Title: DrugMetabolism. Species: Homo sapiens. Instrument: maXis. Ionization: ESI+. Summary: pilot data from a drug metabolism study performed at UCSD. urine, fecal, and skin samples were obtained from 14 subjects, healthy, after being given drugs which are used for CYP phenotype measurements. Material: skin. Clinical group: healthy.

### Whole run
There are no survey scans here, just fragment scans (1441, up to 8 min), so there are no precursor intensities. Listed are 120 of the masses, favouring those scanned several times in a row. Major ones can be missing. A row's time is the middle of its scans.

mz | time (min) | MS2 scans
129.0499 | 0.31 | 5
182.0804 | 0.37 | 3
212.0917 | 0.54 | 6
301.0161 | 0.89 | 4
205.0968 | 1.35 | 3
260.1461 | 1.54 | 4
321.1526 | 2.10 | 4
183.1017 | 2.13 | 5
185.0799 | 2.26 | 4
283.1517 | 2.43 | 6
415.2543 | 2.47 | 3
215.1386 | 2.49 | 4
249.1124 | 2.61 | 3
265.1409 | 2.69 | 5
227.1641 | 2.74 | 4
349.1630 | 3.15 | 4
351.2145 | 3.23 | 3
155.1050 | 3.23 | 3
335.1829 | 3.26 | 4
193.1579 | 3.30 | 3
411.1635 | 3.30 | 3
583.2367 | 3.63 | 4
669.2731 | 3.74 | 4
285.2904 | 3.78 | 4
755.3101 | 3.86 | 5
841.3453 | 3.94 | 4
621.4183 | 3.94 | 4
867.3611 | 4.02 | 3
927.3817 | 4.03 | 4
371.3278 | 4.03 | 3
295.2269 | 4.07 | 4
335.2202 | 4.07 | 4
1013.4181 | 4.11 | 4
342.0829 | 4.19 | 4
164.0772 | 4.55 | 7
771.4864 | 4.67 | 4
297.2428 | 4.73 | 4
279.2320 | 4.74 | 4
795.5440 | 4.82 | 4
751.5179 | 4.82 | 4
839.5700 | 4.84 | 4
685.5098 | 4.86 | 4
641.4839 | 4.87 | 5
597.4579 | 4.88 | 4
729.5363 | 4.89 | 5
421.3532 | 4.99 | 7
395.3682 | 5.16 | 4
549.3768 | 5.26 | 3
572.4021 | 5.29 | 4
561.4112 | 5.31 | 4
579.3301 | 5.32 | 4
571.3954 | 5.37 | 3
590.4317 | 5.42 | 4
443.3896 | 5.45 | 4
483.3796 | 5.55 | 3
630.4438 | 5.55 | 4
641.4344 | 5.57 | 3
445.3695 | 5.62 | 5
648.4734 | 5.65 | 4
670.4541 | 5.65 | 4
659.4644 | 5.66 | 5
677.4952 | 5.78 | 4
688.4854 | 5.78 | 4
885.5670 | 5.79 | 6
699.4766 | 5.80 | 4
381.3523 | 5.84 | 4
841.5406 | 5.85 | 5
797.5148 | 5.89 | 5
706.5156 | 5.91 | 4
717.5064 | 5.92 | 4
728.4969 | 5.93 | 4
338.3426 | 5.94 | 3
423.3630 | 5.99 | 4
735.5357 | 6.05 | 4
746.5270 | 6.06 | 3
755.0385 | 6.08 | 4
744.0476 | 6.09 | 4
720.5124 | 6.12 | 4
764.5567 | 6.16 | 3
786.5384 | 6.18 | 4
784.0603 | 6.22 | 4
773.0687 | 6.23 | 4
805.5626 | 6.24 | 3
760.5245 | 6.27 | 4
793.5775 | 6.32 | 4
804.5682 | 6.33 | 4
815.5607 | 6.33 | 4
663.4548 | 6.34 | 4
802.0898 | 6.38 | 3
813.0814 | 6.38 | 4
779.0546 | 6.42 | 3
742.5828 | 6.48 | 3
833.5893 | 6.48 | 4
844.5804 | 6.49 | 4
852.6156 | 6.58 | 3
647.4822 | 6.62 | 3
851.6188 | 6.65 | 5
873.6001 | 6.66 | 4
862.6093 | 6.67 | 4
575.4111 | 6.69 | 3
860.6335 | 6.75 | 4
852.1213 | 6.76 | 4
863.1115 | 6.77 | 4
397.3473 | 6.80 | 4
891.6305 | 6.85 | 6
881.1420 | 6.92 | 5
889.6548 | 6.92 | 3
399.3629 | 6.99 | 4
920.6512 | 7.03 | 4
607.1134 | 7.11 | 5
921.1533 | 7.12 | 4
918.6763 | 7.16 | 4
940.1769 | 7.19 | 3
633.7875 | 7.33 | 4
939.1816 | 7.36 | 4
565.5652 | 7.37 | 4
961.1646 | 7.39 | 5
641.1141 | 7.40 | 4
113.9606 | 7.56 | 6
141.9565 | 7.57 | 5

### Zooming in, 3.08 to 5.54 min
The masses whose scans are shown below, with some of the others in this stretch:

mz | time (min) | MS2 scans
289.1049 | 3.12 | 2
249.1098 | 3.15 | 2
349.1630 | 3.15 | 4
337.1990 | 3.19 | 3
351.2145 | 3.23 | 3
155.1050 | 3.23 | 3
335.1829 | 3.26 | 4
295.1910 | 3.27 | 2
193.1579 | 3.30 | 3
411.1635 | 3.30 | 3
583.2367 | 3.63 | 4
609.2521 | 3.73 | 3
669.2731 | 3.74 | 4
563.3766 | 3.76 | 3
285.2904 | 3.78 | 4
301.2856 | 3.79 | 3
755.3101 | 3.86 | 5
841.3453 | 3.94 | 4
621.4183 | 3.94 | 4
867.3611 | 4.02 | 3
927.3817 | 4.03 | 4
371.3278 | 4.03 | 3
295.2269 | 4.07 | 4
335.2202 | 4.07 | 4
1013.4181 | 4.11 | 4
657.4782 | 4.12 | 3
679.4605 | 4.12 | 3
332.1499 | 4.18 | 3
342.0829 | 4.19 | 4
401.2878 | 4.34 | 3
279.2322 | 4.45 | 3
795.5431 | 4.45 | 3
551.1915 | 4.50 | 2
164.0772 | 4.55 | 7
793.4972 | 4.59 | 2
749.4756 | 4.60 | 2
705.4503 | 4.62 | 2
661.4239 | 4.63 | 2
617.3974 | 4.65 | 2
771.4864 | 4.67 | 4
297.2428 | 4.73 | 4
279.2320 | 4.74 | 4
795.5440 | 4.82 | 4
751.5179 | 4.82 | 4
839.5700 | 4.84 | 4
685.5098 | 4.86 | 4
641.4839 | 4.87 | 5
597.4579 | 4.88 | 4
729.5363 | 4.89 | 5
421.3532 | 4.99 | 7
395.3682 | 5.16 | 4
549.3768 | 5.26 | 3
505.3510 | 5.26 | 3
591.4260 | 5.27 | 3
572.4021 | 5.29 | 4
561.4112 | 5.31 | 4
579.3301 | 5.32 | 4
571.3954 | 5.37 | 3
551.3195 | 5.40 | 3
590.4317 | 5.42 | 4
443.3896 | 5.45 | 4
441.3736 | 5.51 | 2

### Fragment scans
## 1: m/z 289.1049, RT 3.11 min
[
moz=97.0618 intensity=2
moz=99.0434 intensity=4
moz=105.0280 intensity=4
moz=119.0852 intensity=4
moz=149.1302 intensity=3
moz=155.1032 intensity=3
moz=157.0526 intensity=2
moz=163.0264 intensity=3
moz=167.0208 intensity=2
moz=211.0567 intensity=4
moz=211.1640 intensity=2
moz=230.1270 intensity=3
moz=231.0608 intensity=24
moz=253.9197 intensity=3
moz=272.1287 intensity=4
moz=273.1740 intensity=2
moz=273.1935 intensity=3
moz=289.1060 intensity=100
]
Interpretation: Neutral losses: C6H6 to 211.0567. No confident formula. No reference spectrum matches.

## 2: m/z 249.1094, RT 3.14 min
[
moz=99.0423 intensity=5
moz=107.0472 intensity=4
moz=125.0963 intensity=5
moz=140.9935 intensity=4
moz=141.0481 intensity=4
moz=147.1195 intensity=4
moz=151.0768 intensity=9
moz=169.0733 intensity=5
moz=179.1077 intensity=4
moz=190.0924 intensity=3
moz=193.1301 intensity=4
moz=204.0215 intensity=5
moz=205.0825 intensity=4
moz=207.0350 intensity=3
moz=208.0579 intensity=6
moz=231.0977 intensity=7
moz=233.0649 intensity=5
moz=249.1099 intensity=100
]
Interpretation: The ion is C12H18NaO4+. This ion alone may not settle the call.

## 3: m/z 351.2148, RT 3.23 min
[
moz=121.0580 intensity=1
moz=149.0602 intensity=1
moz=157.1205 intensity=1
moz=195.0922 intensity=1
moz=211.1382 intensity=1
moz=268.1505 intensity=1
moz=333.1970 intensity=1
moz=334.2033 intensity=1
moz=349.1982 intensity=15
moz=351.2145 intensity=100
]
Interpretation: Ion formula probably C18H32NaO5+. This scan alone may not settle the call.

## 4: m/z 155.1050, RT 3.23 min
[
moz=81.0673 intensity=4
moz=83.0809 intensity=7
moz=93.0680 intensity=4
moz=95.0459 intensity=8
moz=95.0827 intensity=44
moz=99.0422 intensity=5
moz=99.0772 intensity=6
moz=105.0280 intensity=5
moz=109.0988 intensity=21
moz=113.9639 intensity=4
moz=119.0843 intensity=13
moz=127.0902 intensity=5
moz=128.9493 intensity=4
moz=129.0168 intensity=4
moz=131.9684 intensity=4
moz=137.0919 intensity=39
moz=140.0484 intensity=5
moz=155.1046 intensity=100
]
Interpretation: Ion formula probably C9H15O2+. This scan alone may not settle the call.

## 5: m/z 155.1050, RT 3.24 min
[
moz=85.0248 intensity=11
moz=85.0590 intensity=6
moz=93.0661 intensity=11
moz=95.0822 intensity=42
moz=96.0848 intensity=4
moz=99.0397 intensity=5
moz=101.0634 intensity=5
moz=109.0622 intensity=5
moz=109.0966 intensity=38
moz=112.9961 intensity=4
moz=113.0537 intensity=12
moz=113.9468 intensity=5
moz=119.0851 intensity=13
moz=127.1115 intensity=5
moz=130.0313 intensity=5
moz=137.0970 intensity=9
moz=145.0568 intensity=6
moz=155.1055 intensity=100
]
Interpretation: Ion formula probably C9H15O2+. This scan alone may not settle the call.

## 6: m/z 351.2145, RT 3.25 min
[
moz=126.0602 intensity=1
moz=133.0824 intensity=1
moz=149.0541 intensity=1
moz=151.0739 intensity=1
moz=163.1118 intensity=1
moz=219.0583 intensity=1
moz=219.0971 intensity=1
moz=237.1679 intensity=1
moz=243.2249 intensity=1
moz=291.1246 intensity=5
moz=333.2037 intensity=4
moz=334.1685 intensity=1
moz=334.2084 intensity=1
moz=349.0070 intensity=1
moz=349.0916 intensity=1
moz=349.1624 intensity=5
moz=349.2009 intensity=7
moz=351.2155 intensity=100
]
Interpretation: Ion formula probably C18H32NaO5+. This scan alone may not settle the call.

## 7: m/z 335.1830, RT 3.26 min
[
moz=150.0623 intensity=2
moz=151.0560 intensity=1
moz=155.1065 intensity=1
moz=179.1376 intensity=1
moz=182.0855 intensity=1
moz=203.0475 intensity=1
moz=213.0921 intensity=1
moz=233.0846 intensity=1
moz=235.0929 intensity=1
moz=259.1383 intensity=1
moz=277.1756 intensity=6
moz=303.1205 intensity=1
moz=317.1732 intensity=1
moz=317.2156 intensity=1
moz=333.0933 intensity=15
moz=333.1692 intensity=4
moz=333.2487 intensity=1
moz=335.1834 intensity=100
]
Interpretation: Ion formula probably C17H28NaO5+. This ion alone may not settle the call.

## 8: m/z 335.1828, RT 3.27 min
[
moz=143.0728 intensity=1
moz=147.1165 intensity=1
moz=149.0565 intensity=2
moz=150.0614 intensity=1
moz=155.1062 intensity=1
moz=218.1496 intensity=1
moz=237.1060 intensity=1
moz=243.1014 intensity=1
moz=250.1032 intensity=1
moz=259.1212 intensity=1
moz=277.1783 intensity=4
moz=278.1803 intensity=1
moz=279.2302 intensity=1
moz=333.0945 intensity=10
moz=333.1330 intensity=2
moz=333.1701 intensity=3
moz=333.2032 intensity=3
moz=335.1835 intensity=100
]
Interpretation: Ion formula probably C17H28NaO5+. This ion alone may not settle the call.

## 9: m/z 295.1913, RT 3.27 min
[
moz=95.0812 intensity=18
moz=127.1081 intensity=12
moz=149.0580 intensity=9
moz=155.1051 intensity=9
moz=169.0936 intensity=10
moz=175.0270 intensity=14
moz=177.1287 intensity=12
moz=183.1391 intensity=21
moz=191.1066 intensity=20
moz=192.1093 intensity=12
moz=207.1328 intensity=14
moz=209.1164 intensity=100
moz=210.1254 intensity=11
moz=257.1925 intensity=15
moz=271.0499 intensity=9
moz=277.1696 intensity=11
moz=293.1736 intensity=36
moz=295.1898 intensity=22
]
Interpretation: Ion formula probably C17H27O4+.

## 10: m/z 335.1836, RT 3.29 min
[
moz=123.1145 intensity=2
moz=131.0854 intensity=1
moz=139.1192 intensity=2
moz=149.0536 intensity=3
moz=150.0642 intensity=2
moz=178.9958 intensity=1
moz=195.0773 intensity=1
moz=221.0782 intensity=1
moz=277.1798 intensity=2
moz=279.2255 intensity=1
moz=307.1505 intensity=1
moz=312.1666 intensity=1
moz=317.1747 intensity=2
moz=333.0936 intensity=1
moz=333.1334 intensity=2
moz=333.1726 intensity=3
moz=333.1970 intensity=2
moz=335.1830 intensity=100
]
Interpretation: Ion formula probably C17H28NaO5+. This ion alone may not settle the call.

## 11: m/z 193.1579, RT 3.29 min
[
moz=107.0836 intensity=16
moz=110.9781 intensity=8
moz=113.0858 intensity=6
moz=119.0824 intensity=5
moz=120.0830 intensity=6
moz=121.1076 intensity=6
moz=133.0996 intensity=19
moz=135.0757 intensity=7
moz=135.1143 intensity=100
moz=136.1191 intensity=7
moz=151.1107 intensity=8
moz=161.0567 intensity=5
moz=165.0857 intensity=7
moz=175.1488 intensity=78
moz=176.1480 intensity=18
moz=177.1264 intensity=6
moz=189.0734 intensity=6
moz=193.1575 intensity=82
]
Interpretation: The ion is C13H21O+.

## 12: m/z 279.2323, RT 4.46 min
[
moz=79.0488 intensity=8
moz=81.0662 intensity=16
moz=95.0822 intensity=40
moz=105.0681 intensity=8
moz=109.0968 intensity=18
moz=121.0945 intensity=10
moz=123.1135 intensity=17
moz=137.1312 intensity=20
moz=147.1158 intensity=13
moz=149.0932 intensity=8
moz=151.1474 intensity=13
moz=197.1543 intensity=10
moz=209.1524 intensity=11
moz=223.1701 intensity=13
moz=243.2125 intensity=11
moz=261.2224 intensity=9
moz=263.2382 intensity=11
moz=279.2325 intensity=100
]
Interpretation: The ion is C18H31O2+.

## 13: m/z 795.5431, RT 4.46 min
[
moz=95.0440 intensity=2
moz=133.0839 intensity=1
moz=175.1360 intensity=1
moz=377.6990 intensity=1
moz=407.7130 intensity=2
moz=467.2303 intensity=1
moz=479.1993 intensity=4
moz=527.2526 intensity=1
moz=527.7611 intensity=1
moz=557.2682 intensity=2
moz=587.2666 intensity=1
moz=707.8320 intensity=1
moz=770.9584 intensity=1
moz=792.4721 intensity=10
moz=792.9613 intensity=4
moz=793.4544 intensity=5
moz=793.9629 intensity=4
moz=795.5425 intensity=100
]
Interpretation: Ion formula probably C39H80NaO14+. This ion alone may not settle the call.

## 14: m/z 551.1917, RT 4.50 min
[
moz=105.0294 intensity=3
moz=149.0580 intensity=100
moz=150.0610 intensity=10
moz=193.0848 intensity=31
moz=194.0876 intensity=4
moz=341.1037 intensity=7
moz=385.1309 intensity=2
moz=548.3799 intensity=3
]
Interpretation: C30H31O10+; most likely C30H30O10 as [M+H]+. No structure assigned. Likely class: Benzene and substituted derivatives.
Candidates for C30H30O10 [M+H]+, with the chance of each:
- 22% O=C(OCCOCCOC(=O)c1ccccc1C(=O)OCCOCCOC(=O)c1ccccc1)c1ccccc1 (in silico)
- 78% none of these
Assigned peaks:
- 149.0580 = C9H9O2+
- 193.0848 = C11H13O3+
- 341.1037 = C19H17O6+

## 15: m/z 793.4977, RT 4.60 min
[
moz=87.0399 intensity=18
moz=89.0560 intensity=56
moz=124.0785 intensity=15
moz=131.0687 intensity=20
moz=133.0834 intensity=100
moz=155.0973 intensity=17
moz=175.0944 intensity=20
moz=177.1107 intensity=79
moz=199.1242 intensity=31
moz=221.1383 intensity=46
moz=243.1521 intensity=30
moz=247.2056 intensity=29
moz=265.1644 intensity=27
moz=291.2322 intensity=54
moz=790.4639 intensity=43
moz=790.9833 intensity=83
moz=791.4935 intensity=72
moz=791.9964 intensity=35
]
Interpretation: No confident formula. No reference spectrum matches.

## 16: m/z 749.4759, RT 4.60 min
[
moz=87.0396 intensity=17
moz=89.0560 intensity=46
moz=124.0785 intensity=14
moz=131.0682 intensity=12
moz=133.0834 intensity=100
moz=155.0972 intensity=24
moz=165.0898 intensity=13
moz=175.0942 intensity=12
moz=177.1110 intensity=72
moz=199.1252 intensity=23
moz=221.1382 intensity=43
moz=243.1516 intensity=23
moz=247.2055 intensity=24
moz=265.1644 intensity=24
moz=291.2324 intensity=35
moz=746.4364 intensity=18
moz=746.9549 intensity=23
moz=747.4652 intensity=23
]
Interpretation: Ion formula probably C42H70O9P+.
Candidates for C42H71O10P [M+H-H2O]+, with the chance of each:
- 14% CCCCCCCCCc1ccc(OCCOCCOCCOP(=O)(O)OCCOCCOCCOc2ccc(CCCCCCCCC)cc2)cc1
- 86% none of these
Assigned peaks:
- 131.0682 = C6H11O3+
- 165.0898 = C10H13O2+
- 175.0942 = C8H15O4+
- 247.2055 = C17H27O+
- 265.1644 = C12H25O6+
- 291.2324 = C19H31O2+

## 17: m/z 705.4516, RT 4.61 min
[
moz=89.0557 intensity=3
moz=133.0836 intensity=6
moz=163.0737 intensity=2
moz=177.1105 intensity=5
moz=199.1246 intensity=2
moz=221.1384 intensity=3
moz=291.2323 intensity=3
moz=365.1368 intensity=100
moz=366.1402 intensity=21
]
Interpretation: Tentative formulas, best first: C40H66O8P+ 0.13; C33H70O13P+ 0.09. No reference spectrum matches.

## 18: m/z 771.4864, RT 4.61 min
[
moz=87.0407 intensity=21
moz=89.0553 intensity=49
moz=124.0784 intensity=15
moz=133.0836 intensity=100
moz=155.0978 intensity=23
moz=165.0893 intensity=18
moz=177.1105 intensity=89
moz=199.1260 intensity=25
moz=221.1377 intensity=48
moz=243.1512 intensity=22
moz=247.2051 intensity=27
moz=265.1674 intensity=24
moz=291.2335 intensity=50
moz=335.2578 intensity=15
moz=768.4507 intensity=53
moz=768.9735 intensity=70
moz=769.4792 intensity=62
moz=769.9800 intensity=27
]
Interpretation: No confident formula. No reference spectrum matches.

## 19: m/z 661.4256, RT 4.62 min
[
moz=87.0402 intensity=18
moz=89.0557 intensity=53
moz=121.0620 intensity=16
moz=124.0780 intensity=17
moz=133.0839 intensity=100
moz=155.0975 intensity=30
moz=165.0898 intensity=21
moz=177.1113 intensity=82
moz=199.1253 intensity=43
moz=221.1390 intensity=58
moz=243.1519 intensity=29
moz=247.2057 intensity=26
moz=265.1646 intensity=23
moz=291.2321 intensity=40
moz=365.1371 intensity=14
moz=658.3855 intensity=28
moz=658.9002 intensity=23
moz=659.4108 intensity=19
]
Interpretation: No confident formula. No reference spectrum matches.

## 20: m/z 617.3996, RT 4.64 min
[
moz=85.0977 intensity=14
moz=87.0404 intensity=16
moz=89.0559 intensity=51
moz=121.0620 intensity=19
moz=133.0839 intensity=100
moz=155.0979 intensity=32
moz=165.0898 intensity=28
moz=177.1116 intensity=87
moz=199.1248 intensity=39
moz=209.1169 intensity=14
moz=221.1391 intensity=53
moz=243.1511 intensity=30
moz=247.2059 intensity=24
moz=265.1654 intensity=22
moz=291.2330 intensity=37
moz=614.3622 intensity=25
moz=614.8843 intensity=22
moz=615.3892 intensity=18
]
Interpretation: Tentative formulas, best first: C29H62O11P+ 0.09. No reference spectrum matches.

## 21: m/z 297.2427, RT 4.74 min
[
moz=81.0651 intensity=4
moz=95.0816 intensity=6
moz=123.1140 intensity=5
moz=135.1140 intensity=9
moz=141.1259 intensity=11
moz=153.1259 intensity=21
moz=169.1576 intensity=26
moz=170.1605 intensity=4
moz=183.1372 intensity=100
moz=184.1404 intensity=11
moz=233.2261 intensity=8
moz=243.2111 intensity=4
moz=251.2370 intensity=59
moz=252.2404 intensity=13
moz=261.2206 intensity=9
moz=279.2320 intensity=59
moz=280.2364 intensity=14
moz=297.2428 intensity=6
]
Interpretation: The ion is C18H33O3+.
Assigned peaks:
- 141.1259 = C9H17O+
- 153.1259 = C10H17O+
- 169.1576 = C11H21O+
- 183.1372 = C11H19O2+
- 233.2261 = C17H29+ (CH2O2 + H2O lost)
- 243.2111 = C18H27+ (3 H2O lost)
- 251.2370 = C17H31O+ (CH2O2 lost)
- 261.2206 = C18H29O+ (2 H2O lost)
- 279.2320 = C18H31O2+ (H2O lost)
- 297.2428 = C18H33O3+ precursor

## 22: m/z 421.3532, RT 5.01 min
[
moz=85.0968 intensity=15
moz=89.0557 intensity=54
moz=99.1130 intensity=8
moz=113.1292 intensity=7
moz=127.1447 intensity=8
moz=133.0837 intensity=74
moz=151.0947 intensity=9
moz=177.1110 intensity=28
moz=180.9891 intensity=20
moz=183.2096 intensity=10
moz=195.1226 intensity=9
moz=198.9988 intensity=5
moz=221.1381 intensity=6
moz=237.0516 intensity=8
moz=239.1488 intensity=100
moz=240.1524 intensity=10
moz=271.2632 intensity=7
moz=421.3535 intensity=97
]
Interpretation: C23H49O6+; most likely C23H48O6 as [M+H]+. No structure assigned. Likely class: Organooxygen compounds.
Candidates for C23H48O6 [M+H]+, with the chance of each:
- 46% 2-[2-[2-[2-(2-tridecoxyethoxy)ethoxy]ethoxy]ethoxy]ethanol, CCCCCCCCCCCCCOCCOCCOCCOCCOCCO
- 4% CC(C)CC(C)CC(C)CC(C)COCCOCCOCCOCCOCCO
- 3% CC(C)CC(C)CCCC(C)CCOCCOCCOCCOCCOCCO
- 47% none of these
Assigned peaks:
- 151.0947 = C6H15O4+
- 183.2096 = C13H27+
- 195.1226 = C8H19O5+
- 239.1488 = C10H23O6+
- 271.2632 = C17H35O2+
- 421.3535 = C23H49O6+ precursor

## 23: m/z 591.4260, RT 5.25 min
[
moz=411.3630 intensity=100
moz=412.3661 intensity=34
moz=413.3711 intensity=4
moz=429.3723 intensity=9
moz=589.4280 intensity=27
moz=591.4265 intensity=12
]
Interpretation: C35H59O7+; most likely C35H58O7 as [M+H]+. No structure assigned.
Candidates for C35H58O7 [M+H]+, with the chance of each:
- 47% CCC(CCC(C)C1CCC2C3C(=O)C=C4CC(OC5OC(CO)C(O)C(O)C5O)CCC4(C)C3CCC12C)C(C)C
- 53% none of these
Assigned peaks:
- 411.3630 = C29H47O+
- 429.3723 = C29H49O2+
- 591.4265 = C35H59O7+ precursor

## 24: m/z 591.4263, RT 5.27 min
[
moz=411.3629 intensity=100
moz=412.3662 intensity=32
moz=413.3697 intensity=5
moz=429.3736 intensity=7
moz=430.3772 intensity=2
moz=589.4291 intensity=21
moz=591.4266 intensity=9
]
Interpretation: C35H59O7+; most likely C35H58O7 as [M+H]+. No structure assigned.
Candidates for C35H58O7 [M+H]+, with the chance of each:
- 47% CCC(CCC(C)C1CCC2C3C(=O)C=C4CC(OC5OC(CO)C(O)C(O)C5O)CCC4(C)C3CCC12C)C(C)C
- 53% none of these
Assigned peaks:
- 411.3629 = C29H47O+
- 429.3736 = C29H49O2+
- 591.4266 = C35H59O7+ precursor

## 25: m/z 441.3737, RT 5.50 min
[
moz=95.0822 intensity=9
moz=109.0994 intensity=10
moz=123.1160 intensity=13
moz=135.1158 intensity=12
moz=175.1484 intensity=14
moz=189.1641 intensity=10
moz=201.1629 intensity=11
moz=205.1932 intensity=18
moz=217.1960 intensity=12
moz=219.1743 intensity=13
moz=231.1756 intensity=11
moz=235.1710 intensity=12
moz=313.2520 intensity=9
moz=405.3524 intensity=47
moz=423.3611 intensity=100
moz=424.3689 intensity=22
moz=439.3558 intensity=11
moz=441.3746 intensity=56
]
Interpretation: The ion is C30H49O2+.
Assigned peaks:
- 109.0994 = C8H13+
- 123.1160 = C9H15+
- 135.1158 = C10H15+
- 175.1484 = C13H19+
- 189.1641 = C14H21+
- 201.1629 = C15H21+
- 205.1932 = C15H25+
- 217.1960 = C16H25+
- 219.1743 = C15H23O+
- 231.1756 = C16H23O+
- 313.2520 = C22H33O+
- 405.3524 = C30H45+ (2 H2O lost)
- 423.3611 = C30H47O+ (H2O lost)
- 441.3746 = C30H49O2+ precursor

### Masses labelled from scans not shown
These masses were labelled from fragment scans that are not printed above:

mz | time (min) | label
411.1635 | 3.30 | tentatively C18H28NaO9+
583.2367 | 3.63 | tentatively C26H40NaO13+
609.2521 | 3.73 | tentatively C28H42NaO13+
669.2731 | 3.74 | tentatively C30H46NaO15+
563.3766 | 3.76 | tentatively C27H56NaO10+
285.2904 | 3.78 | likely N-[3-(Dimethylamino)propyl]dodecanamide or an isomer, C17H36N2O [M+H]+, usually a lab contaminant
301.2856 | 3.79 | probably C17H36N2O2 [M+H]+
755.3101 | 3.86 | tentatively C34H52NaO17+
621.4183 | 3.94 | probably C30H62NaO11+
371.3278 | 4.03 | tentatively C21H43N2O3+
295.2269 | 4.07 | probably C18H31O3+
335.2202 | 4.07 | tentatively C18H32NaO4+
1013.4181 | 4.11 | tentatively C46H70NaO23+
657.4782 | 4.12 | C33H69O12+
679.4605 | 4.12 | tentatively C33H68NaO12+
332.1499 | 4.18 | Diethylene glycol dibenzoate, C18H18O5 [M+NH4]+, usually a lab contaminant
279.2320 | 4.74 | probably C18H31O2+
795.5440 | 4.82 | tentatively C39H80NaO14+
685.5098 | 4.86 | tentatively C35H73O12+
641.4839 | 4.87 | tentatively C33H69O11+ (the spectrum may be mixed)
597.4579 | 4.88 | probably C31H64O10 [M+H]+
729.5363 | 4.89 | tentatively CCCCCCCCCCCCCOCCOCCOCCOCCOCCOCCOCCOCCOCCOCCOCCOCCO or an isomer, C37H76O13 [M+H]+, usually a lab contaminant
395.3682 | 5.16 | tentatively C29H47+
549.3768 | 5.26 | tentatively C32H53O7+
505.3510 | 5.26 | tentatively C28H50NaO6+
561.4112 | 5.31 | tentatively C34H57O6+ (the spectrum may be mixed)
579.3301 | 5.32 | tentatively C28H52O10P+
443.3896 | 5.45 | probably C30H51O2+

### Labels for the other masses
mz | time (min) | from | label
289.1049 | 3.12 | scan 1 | not assigned
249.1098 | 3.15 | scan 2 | probably C12H18NaO4+
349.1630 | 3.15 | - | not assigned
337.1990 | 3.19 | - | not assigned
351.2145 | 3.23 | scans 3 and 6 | tentatively C18H32NaO5+
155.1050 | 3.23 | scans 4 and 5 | tentatively C9H15O2+
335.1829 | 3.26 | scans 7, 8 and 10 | tentatively C17H28NaO5+
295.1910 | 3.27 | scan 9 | tentatively C17H27O4+
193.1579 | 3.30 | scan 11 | probably C13H21O+
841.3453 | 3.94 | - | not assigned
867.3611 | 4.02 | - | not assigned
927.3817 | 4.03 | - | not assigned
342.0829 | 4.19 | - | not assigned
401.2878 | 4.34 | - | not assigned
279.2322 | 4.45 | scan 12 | probably C18H31O2+
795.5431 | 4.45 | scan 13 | tentatively C39H80NaO14+
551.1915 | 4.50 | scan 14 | probably C30H30O10 [M+H]+
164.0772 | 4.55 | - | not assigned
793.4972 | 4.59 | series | likely an ethoxylated polymer, in a series with steps of C2H4O
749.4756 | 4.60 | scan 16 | tentatively C42H70O9P+, in a PEG-type series, so probably a contaminant
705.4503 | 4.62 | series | likely an ethoxylated polymer, in a series with steps of C2H4O
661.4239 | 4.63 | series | likely an ethoxylated polymer, in a series with steps of C2H4O
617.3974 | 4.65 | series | likely an ethoxylated polymer, in a series with steps of C2H4O
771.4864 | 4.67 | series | likely an ethoxylated polymer, in a series with steps of C2H4O
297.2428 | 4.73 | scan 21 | C18H33O3+
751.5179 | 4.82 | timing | probably [M+Na]+ of the molecule that gives 729.5363 (C37H76O13), usually a lab contaminant
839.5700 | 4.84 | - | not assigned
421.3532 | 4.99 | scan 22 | probably C23H48O6 [M+H]+
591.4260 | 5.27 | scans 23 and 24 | probably C35H58O7 [M+H]+
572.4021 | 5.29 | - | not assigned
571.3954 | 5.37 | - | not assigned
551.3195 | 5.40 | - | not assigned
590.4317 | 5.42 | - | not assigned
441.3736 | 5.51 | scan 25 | C30H49O2+

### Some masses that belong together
- At 4.89 min, 2 masses probably come from one molecule, tentatively CCCCCCCCCCCCCOCCOCCOCCOCCOCCOCCOCCOCCOCCOCCOCCOCCO or an isomer (C37H76O13), usually a lab contaminant: 729.5363 [M+H]+ and 751.5179 [M+Na]+.